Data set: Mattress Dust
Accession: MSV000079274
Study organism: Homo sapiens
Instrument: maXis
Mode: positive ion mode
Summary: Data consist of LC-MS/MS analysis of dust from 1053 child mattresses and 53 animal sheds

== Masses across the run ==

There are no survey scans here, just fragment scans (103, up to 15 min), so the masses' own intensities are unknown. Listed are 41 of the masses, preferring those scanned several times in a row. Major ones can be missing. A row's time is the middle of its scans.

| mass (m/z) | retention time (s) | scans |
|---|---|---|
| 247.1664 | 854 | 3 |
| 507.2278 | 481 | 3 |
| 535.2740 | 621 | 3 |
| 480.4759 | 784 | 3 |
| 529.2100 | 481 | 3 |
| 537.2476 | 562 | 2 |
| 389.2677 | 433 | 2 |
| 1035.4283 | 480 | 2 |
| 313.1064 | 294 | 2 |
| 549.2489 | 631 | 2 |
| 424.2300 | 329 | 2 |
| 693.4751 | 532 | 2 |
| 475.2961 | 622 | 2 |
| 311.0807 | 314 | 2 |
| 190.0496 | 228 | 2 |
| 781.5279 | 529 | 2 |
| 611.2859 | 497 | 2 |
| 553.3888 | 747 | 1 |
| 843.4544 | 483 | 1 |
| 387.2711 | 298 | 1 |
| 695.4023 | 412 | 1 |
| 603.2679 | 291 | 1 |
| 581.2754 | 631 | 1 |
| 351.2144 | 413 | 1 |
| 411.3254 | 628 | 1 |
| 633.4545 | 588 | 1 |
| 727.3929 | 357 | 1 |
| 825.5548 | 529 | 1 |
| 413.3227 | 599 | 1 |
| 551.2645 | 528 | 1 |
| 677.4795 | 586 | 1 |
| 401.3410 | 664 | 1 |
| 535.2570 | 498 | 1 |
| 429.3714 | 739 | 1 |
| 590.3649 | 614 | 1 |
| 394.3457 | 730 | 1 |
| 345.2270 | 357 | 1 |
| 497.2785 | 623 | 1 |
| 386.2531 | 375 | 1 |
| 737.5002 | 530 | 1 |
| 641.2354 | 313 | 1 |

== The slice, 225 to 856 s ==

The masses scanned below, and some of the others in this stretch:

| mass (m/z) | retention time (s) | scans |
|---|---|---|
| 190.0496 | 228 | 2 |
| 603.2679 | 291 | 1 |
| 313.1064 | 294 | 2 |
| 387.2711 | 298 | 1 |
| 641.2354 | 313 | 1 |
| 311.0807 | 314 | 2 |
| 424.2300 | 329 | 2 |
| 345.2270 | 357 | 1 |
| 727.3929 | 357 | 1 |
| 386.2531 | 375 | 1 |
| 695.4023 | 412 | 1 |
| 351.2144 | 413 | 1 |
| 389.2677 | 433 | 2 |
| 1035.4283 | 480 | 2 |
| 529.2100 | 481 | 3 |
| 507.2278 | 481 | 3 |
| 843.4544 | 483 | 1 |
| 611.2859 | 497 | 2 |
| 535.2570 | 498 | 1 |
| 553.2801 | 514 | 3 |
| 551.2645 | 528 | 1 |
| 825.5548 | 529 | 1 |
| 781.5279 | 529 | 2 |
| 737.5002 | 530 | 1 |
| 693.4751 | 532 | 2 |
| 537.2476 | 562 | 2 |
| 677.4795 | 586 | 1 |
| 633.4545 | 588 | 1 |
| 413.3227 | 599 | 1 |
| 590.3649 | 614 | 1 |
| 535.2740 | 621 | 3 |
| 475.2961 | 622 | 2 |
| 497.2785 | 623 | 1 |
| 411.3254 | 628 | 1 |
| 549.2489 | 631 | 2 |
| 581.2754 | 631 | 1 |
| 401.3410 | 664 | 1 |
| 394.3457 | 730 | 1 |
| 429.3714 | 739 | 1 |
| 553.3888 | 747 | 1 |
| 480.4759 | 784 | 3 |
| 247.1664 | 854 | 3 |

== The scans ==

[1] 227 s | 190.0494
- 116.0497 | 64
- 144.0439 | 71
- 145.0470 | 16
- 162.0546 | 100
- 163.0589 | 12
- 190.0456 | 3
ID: Likely Kynurenic acid, O=C(O)c1cc(=O)c2ccccc2[nH]1 (C10H7NO3, [M+H]+). Estimated probability 0.79.
Candidates for C10H7NO3 [M+H]+, with the chance of each:
  Kynurenic acid, O=C(O)c1cc(=O)c2ccccc2[nH]1: 0.79
  8-hydroxy-2-quinolinecarboxylic acid, O=C(O)c1ccc2cccc(O)c2n1: 0.05
  other: 0.16
Annotated peaks:
  116.0497 C8H6N+ (C2H2O3 lost)
  144.0439 C9H6NO+ (CH2O2 lost)
  162.0546 C9H8NO2+ (CO lost)

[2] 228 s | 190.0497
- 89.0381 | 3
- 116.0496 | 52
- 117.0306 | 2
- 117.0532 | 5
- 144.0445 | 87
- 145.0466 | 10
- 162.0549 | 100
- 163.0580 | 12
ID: C10H7NO3, seen as [M+H]+. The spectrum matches Kynurenic acid, c1ccc2c(O)cc(C(=O)O)nc2c1 (MSI level 2).
Annotated peaks:
  89.0381 C7H5+
  116.0496 C8H6N+ (C2H2O3 lost)
  144.0445 C9H6NO+ (CH2O2 lost)
  162.0549 C9H8NO2+ (CO lost)

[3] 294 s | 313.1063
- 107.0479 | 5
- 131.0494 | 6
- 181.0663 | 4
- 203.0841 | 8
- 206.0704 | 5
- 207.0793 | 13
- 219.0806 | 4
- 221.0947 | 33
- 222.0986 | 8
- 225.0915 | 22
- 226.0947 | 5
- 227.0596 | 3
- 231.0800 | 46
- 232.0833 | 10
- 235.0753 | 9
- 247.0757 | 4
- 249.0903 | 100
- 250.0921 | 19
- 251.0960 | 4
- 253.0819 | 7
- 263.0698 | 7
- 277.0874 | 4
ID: C18H17O5+; most likely C18H16O5 as [M+H]+. No structure assigned. Estimated probability 0.97.
Annotated peaks:
  107.0479 C7H7O+
  131.0494 C9H7O+
  181.0663 C13H9O+
  203.0841 C16H11+
  207.0793 C15H11O+
  221.0947 C16H13O+ (C2H4O4 lost)
  225.0915 C15H13O2+ (C3H4O3 lost)
  231.0800 C17H11O+
  235.0753 C16H11O2+ (C2H6O3 lost)
  247.0757 C17H11O2+
  249.0903 C17H13O2+ (CH2O2 + H2O lost)
  263.0698 C17H11O3+
  277.0874 C18H13O3+ (2 H2O lost)

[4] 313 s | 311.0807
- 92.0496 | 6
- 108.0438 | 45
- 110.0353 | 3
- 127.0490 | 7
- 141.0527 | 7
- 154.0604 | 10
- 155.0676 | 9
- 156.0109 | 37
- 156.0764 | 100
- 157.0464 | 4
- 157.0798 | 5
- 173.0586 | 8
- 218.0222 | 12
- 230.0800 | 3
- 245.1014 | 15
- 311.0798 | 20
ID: Likely Sulfadimethoxine, COc1cc(NS(=O)(=O)c2ccc(N)cc2)nc(OC)n1 (C12H14N4O4S, [M+H]+). Estimated probability 0.78. Likely class: Benzene and substituted derivatives.
Candidates for C12H14N4O4S [M+H]+, with the chance of each:
  Sulfadimethoxine, COc1cc(NS(=O)(=O)c2ccc(N)cc2)nc(OC)n1: 0.78
  sulphamoprine, COc1cc(OC)nc(NS(=O)(=O)c2ccc(N)cc2)n1: 0.09
  Sulfadoxine, COc1ncnc(NS(=O)(=O)c2ccc(N)cc2)c1OC: 0.05
  other: 0.08
Annotated peaks:
  92.0496 C6H6N+ (piece *c1ccc(N)cc1)
  108.0438 C6H6NO+
  127.0490 C5H7N2O2+
  154.0604 C6H8N3O2+ (piece *Nc1cc(OC)nc(OC)n1)
  156.0109 C6H6NO2S+ (piece *S(=O)(=O)c1ccc(N)cc1)
  156.0764 C6H10N3O2+ (piece *Nc1cc(OC)nc(OC)n1)
  218.0222 C6H8N3O4S+ (piece *S(=O)(=O)Nc1cc(OC)nc(OC)n1)
  245.1014 C12H13N4O2+ (H2O2S lost)
  311.0798 C12H15N4O4S+ precursor

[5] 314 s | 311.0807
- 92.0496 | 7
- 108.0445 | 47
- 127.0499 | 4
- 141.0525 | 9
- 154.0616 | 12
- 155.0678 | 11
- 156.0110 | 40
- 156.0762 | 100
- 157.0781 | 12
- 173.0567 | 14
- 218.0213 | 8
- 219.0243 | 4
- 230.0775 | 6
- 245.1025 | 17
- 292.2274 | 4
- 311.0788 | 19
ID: Likely Sulfadimethoxine, COc1cc(NS(=O)(=O)c2ccc(N)cc2)nc(OC)n1 (C12H14N4O4S, [M+H]+). Estimated probability 0.78. Likely class: Benzene and substituted derivatives.
Candidates for C12H14N4O4S [M+H]+, with the chance of each:
  Sulfadimethoxine, COc1cc(NS(=O)(=O)c2ccc(N)cc2)nc(OC)n1: 0.78
  sulphamoprine, COc1cc(OC)nc(NS(=O)(=O)c2ccc(N)cc2)n1: 0.09
  Sulfadoxine, COc1ncnc(NS(=O)(=O)c2ccc(N)cc2)c1OC: 0.05
  other: 0.08
Annotated peaks:
  92.0496 C6H6N+ (piece *c1ccc(N)cc1)
  108.0445 C6H6NO+
  154.0616 C6H8N3O2+ (piece *Nc1cc(OC)nc(OC)n1)
  156.0110 C6H6NO2S+ (piece *S(=O)(=O)c1ccc(N)cc1)
  156.0762 C6H10N3O2+ (piece *Nc1cc(OC)nc(OC)n1)
  173.0567 C6H9N2O4+
  245.1025 C12H13N4O2+ (H2O2S lost)
  311.0788 C12H15N4O4S+ precursor

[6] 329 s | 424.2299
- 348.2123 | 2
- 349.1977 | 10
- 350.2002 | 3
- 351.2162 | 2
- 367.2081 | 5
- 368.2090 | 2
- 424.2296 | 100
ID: C20H35NNaO7+; most likely C20H35NO7 as [M+Na]+. No structure assigned. Another ion of the same compound would help confirm this. Estimated probability 0.82.
Annotated peaks:
  348.2123 C18H31NNaO4+ (C2H4O3 lost)
  349.1977 C18H30NaO5+ (C2H5NO2 lost)
  424.2296 C20H35NNaO7+ precursor

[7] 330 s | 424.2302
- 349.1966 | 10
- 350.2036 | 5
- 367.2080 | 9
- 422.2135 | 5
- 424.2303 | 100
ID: C20H35NNaO7+; most likely C20H35NO7 as [M+Na]+. No structure assigned. Another ion of the same compound would help confirm this. Estimated probability 0.85.
Annotated peaks:
  349.1966 C18H30NaO5+ (C2H5NO2 lost)
  424.2303 C20H35NNaO7+ precursor

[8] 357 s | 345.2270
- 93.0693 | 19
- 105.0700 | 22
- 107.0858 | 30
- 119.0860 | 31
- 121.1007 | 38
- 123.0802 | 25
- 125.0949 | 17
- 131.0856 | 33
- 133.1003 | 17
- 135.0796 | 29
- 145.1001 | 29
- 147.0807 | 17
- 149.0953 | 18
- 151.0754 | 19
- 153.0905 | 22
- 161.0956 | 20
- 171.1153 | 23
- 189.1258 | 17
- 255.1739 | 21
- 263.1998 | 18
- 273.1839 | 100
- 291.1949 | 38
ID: C18H33O6+; most likely C18H32O6 as [M+H]+. No structure assigned. Estimated probability 0.96.
Annotated peaks:
  93.0693 C7H9+
  105.0700 C8H9+
  107.0858 C8H11+
  119.0860 C9H11+
  121.1007 C9H13+
  123.0802 C8H11O+
  125.0949 C8H13O+
  131.0856 C10H11+
  133.1003 C10H13+
  135.0796 C9H11O+
  145.1001 C11H13+
  147.0807 C10H11O+
  149.0953 C10H13O+
  151.0754 C9H11O2+
  153.0905 C9H13O2+
  161.0956 C11H13O+
  171.1153 C13H15+
  189.1258 C13H17O+
  255.1739 C18H23O+
  263.1998 C17H27O2+
  273.1839 C18H25O2+
  291.1949 C18H27O3+ (3 H2O lost)

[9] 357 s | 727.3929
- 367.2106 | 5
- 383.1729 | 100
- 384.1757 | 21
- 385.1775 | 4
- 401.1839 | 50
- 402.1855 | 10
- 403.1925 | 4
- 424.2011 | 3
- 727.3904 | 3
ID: Formula: undetermined. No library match.

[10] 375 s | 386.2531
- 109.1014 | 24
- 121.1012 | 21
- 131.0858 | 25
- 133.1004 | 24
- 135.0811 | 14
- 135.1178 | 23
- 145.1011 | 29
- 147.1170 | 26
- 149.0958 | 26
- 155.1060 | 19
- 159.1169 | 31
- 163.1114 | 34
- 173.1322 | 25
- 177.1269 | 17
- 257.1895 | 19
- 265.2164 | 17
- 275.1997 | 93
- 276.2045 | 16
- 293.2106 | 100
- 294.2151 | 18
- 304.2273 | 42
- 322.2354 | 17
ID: C20H36NO6+; most likely C20H35NO6 as [M+H]+. No structure assigned. Estimated probability 0.95. Likely class: Carboxylic acids and derivatives.
Annotated peaks:
  109.1014 C8H13+
  121.1012 C9H13+
  131.0858 C10H11+
  133.1004 C10H13+
  135.0811 C9H11O+
  135.1178 C10H15+
  145.1011 C11H13+
  147.1170 C11H15+
  149.0958 C10H13O+
  155.1060 C9H15O2+
  159.1169 C12H15+
  163.1114 C11H15O+
  173.1322 C13H17+
  177.1269 C12H17O+
  257.1895 C18H25O+
  265.2164 C17H29O2+
  275.1997 C18H27O2+
  293.2106 C18H29O3+ (C2H7NO3 lost)
  304.2273 C19H30NO2+
  322.2354 C19H32NO3+ (CH2O2 + H2O lost)

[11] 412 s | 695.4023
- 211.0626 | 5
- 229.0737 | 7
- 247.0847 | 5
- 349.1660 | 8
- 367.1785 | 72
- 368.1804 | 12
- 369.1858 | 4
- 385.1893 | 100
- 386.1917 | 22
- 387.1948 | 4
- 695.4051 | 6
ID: Formula: undetermined. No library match.

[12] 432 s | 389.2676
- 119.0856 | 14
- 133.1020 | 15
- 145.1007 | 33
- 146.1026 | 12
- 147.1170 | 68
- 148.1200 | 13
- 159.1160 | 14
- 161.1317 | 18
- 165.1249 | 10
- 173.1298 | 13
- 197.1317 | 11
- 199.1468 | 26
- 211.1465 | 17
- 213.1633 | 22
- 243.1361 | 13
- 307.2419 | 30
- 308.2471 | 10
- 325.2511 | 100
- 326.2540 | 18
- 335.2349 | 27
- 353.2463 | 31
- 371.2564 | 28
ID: Composition C24H37O4+; not identified further. Estimated probability 1.00. Likely class: Steroids and steroid derivatives.
Annotated peaks:
  119.0856 C9H11+
  133.1020 C10H13+
  145.1007 C11H13+
  147.1170 C11H15+
  159.1160 C12H15+
  161.1317 C12H17+
  197.1317 C15H17+
  199.1468 C15H19+
  211.1465 C16H19+
  213.1633 C16H21+
  243.1361 C16H19O2+
  307.2419 C23H31+
  325.2511 C23H33O+ (CH2O2 + H2O lost)
  335.2349 C24H31O+ (3 H2O lost)
  353.2463 C24H33O2+ (2 H2O lost)
  371.2564 C24H35O3+ (H2O lost)

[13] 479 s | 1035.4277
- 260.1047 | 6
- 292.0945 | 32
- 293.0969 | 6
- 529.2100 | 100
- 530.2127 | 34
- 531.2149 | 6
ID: Composition C64H60N4NaO8+; not identified further. Some main peaks are unassigned, so the spectrum may be mixed.

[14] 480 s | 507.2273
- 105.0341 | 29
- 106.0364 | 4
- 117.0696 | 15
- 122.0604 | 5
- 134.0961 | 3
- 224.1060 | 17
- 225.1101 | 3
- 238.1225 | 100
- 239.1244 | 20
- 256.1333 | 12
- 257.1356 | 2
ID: Asperphenamate, C32H30N2O4, [M+H]+, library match (level 2). SMILES O=C(NC(COC(=O)C(Cc1ccccc1)NC(=O)c1ccccc1)Cc1ccccc1)c1ccccc1. Belongs to Organic acids and derivatives / Carboxylic acids and derivatives.
Annotated peaks:
  105.0341 C7H5O+ benzoyl
  117.0696 C9H9+
  122.0604 C7H8NO+ (piece *NC(=O)c1ccccc1)
  134.0961 C9H12N+
  224.1060 C15H14NO+ (piece *C(Cc1ccccc1)NC(=O)c1ccccc1)
  238.1225 C16H16NO+ (piece *CC(Cc1ccccc1)NC(=O)c1ccccc1)
  256.1333 C16H18NO2+

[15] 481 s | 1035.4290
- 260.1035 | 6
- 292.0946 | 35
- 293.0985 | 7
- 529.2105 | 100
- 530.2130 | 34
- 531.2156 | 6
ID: Appears at about the same time as scan 14, and together they fit one molecule, C32H30N2O4, as [M+H]+ there and [2M+Na]+ here. That would make the ion C64H60N4NaO8+.

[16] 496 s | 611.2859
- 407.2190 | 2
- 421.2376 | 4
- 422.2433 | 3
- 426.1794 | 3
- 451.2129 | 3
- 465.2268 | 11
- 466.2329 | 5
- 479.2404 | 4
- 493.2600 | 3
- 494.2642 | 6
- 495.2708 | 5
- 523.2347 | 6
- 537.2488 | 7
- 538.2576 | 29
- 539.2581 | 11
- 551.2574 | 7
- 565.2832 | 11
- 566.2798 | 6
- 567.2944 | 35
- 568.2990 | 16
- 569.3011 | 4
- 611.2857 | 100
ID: C35H39N4O6+; most likely C35H38N4O6 as [M+H]+. No structure assigned. Estimated probability 0.96.
Annotated peaks:
  426.1794 C26H24N3O3+
  523.2347 C31H31N4O4+ (C4H8O2 lost)
  537.2488 C32H33N4O4+ (C3H6O2 lost)
  538.2576 C34H36NO5+ (CH3N3O lost)
  551.2574 C34H35N2O5+ (CH4N2O lost)
  565.2832 C34H37N4O4+ (CH2O2 lost)
  567.2944 C34H39N4O4+ (CO2 lost)
  611.2857 C35H39N4O6+ precursor

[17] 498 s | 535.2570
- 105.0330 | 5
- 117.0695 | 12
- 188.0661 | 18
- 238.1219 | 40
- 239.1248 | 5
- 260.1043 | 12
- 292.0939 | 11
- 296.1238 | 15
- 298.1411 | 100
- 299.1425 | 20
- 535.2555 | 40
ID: Formula candidates: C32H36N2NaO4+, score 0.34. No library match.

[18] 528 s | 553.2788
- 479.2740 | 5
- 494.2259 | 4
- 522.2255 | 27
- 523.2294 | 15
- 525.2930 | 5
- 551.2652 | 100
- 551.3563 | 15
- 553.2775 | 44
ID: Formula candidates: C32H41O8+, score 0.37. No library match.

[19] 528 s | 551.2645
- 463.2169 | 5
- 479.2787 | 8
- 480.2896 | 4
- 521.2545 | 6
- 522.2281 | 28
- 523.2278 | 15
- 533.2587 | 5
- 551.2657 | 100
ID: C33H35N4O4+; most likely C33H34N4O4 as [M+H]+. No structure assigned. Estimated probability 0.75. Likely class: Tetrapyrroles and derivatives.
Candidates for C33H34N4O4 [M+H]+, with the chance of each:
  CCCC1=C(C)c2cc3nc(cc4[nH]c(cc5[nH]c6c(c1n2)C(=O)OC(=O)c6c5C)C(CC)C4C)C(C(C)=O)=C3C: 0.20
  CCC1=C(C)C2=NC1=CC1=NC3=C(C(=O)OC(=O)C3=C1C)C1=NC(=CC3=NC(=C2)C(CC)=C3C)C(C)C1CCCO (in silico): 0.05
  other: 0.75
Annotated peaks:
  463.2169 C29H27N4O2+ (C4H8O2 lost)
  479.2787 C31H35N4O+ (C2O3 lost)
  521.2545 C32H33N4O3+ (CH2O lost)
  523.2278 C31H31N4O4+ (C2H4 lost)
  533.2587 C33H33N4O3+ (H2O lost)
  551.2657 C33H35N4O4+ precursor

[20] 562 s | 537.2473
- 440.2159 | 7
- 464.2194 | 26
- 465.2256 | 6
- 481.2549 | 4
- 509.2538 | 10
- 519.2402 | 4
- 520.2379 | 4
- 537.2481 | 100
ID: C32H33N4O4+; most likely C32H32N4O4 as [M+H]+. No structure assigned. A better scan would help confirm this. Estimated probability 0.75.
Candidates for C32H32N4O4 [M+H]+, with the chance of each:
  C=Cc1c(C)c2cc3nc(cc4[nH]c(cc5nc(cc1[nH]2)C(C)=C5CC)c(C)c4C(=O)O)C(CCC(=O)O)=C3C: 0.08
  CCC1=C(C)C2=CC3=NC(=CC4=NC(=CC5=NC(=CC1=N2)C(C)=C5)C(C)=C4CCC(=O)O)C(CCC(=O)O)=C3C: 0.04
  other: 0.88
Annotated peaks:
  440.2159 C31H26N3+
  464.2194 C31H30NO3+ (CH3N3O lost)
  481.2549 C30H33N4O2+ (C2O2 lost)
  509.2538 C31H33N4O3+ (CO lost)
  519.2402 C32H31N4O3+ (H2O lost)
  537.2481 C32H33N4O4+ precursor

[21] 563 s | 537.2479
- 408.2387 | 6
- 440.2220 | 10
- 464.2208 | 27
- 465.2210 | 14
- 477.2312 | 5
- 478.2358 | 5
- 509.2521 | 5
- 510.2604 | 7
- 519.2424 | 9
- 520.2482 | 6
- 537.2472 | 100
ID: C32H33N4O4+; most likely C32H32N4O4 as [M+H]+. No structure assigned. Estimated probability 0.78. Likely class: Tetrapyrroles and derivatives.
Candidates for C32H32N4O4 [M+H]+, with the chance of each:
  C=Cc1c(C)c2cc3nc(cc4[nH]c(cc5nc(cc1[nH]2)C(C)=C5CC)c(C)c4C(=O)O)C(CCC(=O)O)=C3C: 0.10
  CCC1=C(C)C2=CC3=NC(=CC4=NC(=CC5=NC(=CC1=N2)C(C)=C5)C(C)=C4CCC(=O)O)C(CCC(=O)O)=C3C: 0.06
  other: 0.84
Annotated peaks:
  408.2387 C28H30N3+
  440.2220 C29H30NO3+ (C3H3N3O lost)
  464.2208 C31H30NO3+ (CH3N3O lost)
  465.2210 C30H29N2O3+ (C2H4N2O lost)
  477.2312 C30H29N4O2+ (C2H4O2 lost)
  509.2521 C31H33N4O3+ (CO lost)
  519.2424 C32H31N4O3+ (H2O lost)
  537.2472 C32H33N4O4+ precursor

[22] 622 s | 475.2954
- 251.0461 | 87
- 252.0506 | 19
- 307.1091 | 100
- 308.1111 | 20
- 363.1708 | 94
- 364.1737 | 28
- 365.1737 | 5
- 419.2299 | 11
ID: Tentatively bis(2,4-ditert-butylphenyl) hydrogen phosphate, CC(C)(C)c1ccc(OP(=O)(O)Oc2ccc(C(C)(C)C)cc2C(C)(C)C)c(C(C)(C)C)c1 (C28H43O4P, [M+H]+). Estimated probability 0.57. Likely class: Organic phosphoric acids and derivatives.
Candidates for C28H43O4P [M+H]+, with the chance of each:
  bis(2,4-ditert-butylphenyl) hydrogen phosphate, CC(C)(C)c1ccc(OP(=O)(O)Oc2ccc(C(C)(C)C)cc2C(C)(C)C)c(C(C)(C)C)c1: 0.57
  other: 0.43
Annotated peaks:
  307.1091 C16H20O4P+
  363.1708 C20H28O4P+
  419.2299 C24H36O4P+ (C4H8 lost)

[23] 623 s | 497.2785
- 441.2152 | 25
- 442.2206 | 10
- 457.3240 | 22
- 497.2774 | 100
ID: Elutes with scan 22, and the two masses fit one molecule, C28H43O4P, as [M+H]+ there and [M+Na]+ here. Tentatively bis(2,4-ditert-butylphenyl) hydrogen phosphate, CC(C)(C)c1ccc(OP(=O)(O)Oc2ccc(C(C)(C)C)cc2C(C)(C)C)c(C(C)(C)C)c1 (C28H43O4P, [M+Na]+). Estimated probability 0.54. Likely class: Organic phosphoric acids and derivatives. Another ion of the same compound would help confirm this.
Annotated peaks:
  441.2152 C24H35NaO4P+ (C4H8 lost)
  497.2774 C28H43NaO4P+ precursor

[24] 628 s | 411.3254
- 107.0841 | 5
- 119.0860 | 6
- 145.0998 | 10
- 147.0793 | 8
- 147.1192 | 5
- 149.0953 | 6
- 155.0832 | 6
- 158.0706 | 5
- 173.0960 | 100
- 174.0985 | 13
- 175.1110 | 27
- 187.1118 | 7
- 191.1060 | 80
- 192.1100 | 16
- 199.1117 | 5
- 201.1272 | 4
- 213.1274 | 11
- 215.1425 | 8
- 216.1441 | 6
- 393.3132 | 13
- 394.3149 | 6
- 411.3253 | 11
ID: Composition C28H43O2+; not identified further. Estimated probability 1.00. Likely class: Steroids and steroid derivatives.
Annotated peaks:
  107.0841 C8H11+
  119.0860 C9H11+
  145.0998 C11H13+
  147.0793 C10H11O+
  149.0953 C10H13O+
  173.0960 C12H13O+
  175.1110 C12H15O+
  187.1118 C13H15O+
  191.1060 C12H15O2+
  199.1117 C14H15O+
  201.1272 C14H17O+
  213.1274 C15H17O+
  215.1425 C15H19O+
  393.3132 C28H41O+ (H2O lost)
  411.3253 C28H43O2+ precursor

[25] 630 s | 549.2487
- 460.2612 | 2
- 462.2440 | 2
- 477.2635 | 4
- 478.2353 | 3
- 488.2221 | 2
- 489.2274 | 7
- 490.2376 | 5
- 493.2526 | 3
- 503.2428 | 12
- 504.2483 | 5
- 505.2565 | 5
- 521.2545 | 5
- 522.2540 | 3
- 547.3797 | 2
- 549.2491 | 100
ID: Precursor loses CO to 521.2545, CO2 to 505.2565, CH2O2 to 503.2428, C2H4O2 to 489.2274. Formula candidates: C32H37O8+, score 0.36; C20H41N2O15+, score 0.08. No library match.

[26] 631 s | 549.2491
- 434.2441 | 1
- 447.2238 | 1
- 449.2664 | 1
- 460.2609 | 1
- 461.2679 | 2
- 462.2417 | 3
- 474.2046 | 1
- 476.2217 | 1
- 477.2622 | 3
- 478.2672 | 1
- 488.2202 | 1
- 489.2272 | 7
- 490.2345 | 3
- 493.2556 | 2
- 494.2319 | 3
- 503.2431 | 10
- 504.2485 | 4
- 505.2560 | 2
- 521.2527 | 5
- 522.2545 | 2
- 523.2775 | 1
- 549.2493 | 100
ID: Precursor loses CO to 521.2527, CO2 to 505.2560, CH2O2 to 503.2431, C2H4O2 to 489.2272. Formula candidates: C32H37O8+, score 0.26. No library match.

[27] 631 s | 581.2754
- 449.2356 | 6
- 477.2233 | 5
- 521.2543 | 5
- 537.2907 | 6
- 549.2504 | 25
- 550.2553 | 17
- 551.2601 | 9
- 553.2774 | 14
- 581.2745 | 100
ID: C34H37N4O5+; most likely C34H36N4O5 as [M+H]+. No structure assigned. A better scan would help confirm this. Estimated probability 0.75.
Annotated peaks:
  449.2356 C29H29N4O+
  477.2233 C30H29N4O2+
  521.2543 C32H33N4O3+ (C2H4O2 lost)
  537.2907 C33H37N4O3+ (CO2 lost)
  549.2504 C33H33N4O4+ (CH4O lost)
  551.2601 C33H35N4O4+ (CH2O lost)
  553.2774 C33H37N4O4+ (CO lost)
  581.2745 C34H37N4O5+ precursor

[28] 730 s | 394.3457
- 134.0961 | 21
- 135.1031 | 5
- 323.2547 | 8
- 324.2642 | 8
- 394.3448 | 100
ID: Tentatively DODPA, CC(C)(C)CC(C)(C)c1ccc(Nc2ccc(C(C)(C)CC(C)(C)C)cc2)cc1 (C28H43N, [M+H]+). Estimated probability 0.56.
Candidates for C28H43N [M+H]+, with the chance of each:
  DODPA, CC(C)(C)CC(C)(C)c1ccc(Nc2ccc(C(C)(C)CC(C)(C)C)cc2)cc1: 0.56
  CCCCCC(C)(C)c1ccc(Nc2ccc(C(C)(C)CCCCC)cc2)cc1: 0.05
  CCC(C)(C)C(C)(C)c1ccc(Nc2ccc(C(C)(C)C(C)(C)CC)cc2)cc1: 0.05
  other: 0.34
Annotated peaks:
  134.0961 C9H12N+
  394.3448 C28H44N+ precursor

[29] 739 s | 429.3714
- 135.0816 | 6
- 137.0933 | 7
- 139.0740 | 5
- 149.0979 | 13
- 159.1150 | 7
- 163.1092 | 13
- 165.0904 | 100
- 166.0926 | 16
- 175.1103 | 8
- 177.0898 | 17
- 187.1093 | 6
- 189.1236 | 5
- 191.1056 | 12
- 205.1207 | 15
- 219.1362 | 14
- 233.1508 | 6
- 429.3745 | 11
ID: Composition C29H49O2+; not identified further. Estimated probability 0.98. Likely class: Prenol lipids.
Candidates for C29H48O2 [M+H]+, with the chance of each:
  Cc1c(C)c2c(c(C)c1O)CCC(C)(C=CCC(C)CCCC(C)CCCC(C)C)O2: 0.26
  other: 0.74
Annotated peaks:
  135.0816 C9H11O+
  139.0740 C8H11O2+
  149.0979 C10H13O+
  159.1150 C12H15+
  165.0904 C10H13O2+
  175.1103 C12H15O+
  177.0898 C11H13O2+
  191.1056 C12H15O2+
  205.1207 C13H17O2+
  219.1362 C14H19O2+
  233.1508 C15H21O2+
  429.3745 C29H49O2+ precursor

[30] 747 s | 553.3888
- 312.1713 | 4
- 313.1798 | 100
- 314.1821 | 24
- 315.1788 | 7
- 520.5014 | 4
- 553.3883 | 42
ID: Best ion formula, uncertain: C30H58NaO5S+. Estimated probability 0.67.
Candidates for C30H58O5S [M+Na]+, with the chance of each:
  Didodecyl 3,3'-sulphinylbispropionate, CCCCCCCCCCCCOC(=O)CC[S+]([O-])CCC(=O)OCCCCCCCCCCCC: 0.35
  other: 0.65

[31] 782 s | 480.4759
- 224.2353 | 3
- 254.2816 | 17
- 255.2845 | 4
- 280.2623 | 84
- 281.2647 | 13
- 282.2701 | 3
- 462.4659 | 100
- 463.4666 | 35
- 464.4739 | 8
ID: Best ion formula, uncertain: C31H62NO2+. Estimated probability 0.78.
Annotated peaks:
  254.2816 C17H36N+
  280.2623 C18H34NO+
  462.4659 C31H60NO+ (H2O lost)

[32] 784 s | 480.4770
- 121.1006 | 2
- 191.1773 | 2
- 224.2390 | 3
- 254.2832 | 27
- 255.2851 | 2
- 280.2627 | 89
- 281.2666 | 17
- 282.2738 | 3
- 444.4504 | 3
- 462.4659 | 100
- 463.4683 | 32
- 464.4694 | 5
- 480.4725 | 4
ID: Best ion formula, uncertain: C31H62NO2+. Estimated probability 0.78.
Annotated peaks:
  254.2832 C17H36N+
  280.2627 C18H34NO+
  462.4659 C31H60NO+ (H2O lost)
  480.4725 C31H62NO2+ precursor

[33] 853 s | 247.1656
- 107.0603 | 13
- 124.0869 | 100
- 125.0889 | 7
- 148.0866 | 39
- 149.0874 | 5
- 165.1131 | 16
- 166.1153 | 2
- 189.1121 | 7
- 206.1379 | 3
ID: Best ion formula, uncertain: C12H19N6+. Estimated probability 0.74.
Annotated peaks:
  107.0603 C6H7N2+
  124.0869 C6H10N3+
  148.0866 C8H10N3+ (C4H9N3 lost)
  165.1131 C8H13N4+ (C4H6N2 lost)
  189.1121 C10H13N4+ (C2H6N2 lost)

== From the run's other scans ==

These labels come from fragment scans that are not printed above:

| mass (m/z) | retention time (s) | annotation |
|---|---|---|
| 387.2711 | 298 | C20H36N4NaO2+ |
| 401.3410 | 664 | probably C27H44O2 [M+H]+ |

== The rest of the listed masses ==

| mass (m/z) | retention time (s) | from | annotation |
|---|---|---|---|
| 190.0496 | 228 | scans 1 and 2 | likely Kynurenic acid, C10H7NO3 [M+H]+ |
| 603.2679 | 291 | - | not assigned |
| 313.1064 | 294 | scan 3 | probably C18H16O5 [M+H]+ |
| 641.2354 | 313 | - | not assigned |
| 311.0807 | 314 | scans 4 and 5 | likely Sulfadimethoxine, C12H14N4O4S [M+H]+, often an added standard |
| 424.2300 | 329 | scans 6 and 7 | probably C20H35NO7 [M+Na]+ |
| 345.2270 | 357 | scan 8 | probably C18H32O6 [M+H]+ |
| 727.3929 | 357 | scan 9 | not assigned |
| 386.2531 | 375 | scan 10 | probably C20H35NO6 [M+H]+ |
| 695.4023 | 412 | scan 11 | not assigned |
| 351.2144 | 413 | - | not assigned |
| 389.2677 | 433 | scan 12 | C24H37O4+ |
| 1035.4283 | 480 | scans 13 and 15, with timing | probably [2M+Na]+ of the molecule that gives 507.2278 (putatively Asperphenamate) |
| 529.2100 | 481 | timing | probably [M+Na]+ of the molecule that gives 507.2278 (putatively Asperphenamate) |
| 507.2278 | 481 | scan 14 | putatively Asperphenamate, C32H30N2O4 [M+H]+ |
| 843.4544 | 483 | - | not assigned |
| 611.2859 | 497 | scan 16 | probably C35H38N4O6 [M+H]+ |
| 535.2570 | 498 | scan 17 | not assigned |
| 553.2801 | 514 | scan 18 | not assigned |
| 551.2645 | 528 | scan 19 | probably C33H34N4O4 [M+H]+ |
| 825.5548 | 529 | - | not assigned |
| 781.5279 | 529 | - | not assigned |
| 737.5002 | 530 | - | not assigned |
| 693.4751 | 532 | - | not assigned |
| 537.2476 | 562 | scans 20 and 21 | probably C32H32N4O4 [M+H]+ |
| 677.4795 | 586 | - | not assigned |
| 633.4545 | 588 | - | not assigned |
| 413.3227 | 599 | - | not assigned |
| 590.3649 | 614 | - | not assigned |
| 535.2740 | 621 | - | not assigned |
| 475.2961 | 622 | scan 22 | tentatively bis(2,4-ditert-butylphenyl) hydrogen phosphate, C28H43O4P [M+H]+, usually a lab contaminant |
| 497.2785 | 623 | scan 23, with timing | probably [M+Na]+ of the molecule that gives 475.2961 (C28H43O4P), usually a lab contaminant |
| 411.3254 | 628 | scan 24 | C28H43O2+ |
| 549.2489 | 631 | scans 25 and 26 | not assigned |
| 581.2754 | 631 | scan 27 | probably C34H36N4O5 [M+H]+ |
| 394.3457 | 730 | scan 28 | tentatively DODPA, C28H43N [M+H]+, usually a lab contaminant |
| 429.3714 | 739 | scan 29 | C29H49O2+ |
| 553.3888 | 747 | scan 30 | tentatively C30H58NaO5S+ |
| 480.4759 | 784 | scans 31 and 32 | tentatively C31H62NO2+ |
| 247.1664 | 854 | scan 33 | tentatively C12H19N6+ |

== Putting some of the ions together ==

- At 481 s, 3 masses probably come from one molecule, putatively Asperphenamate (C32H30N2O4): 507.2278 [M+H]+, 529.2100 [M+Na]+ and 1035.4283 [2M+Na]+.
- At 622 s, 2 masses probably come from one molecule, tentatively bis(2,4-ditert-butylphenyl) hydrogen phosphate (C28H43O4P), usually a lab contaminant: 475.2961 [M+H]+ and 497.2785 [M+Na]+.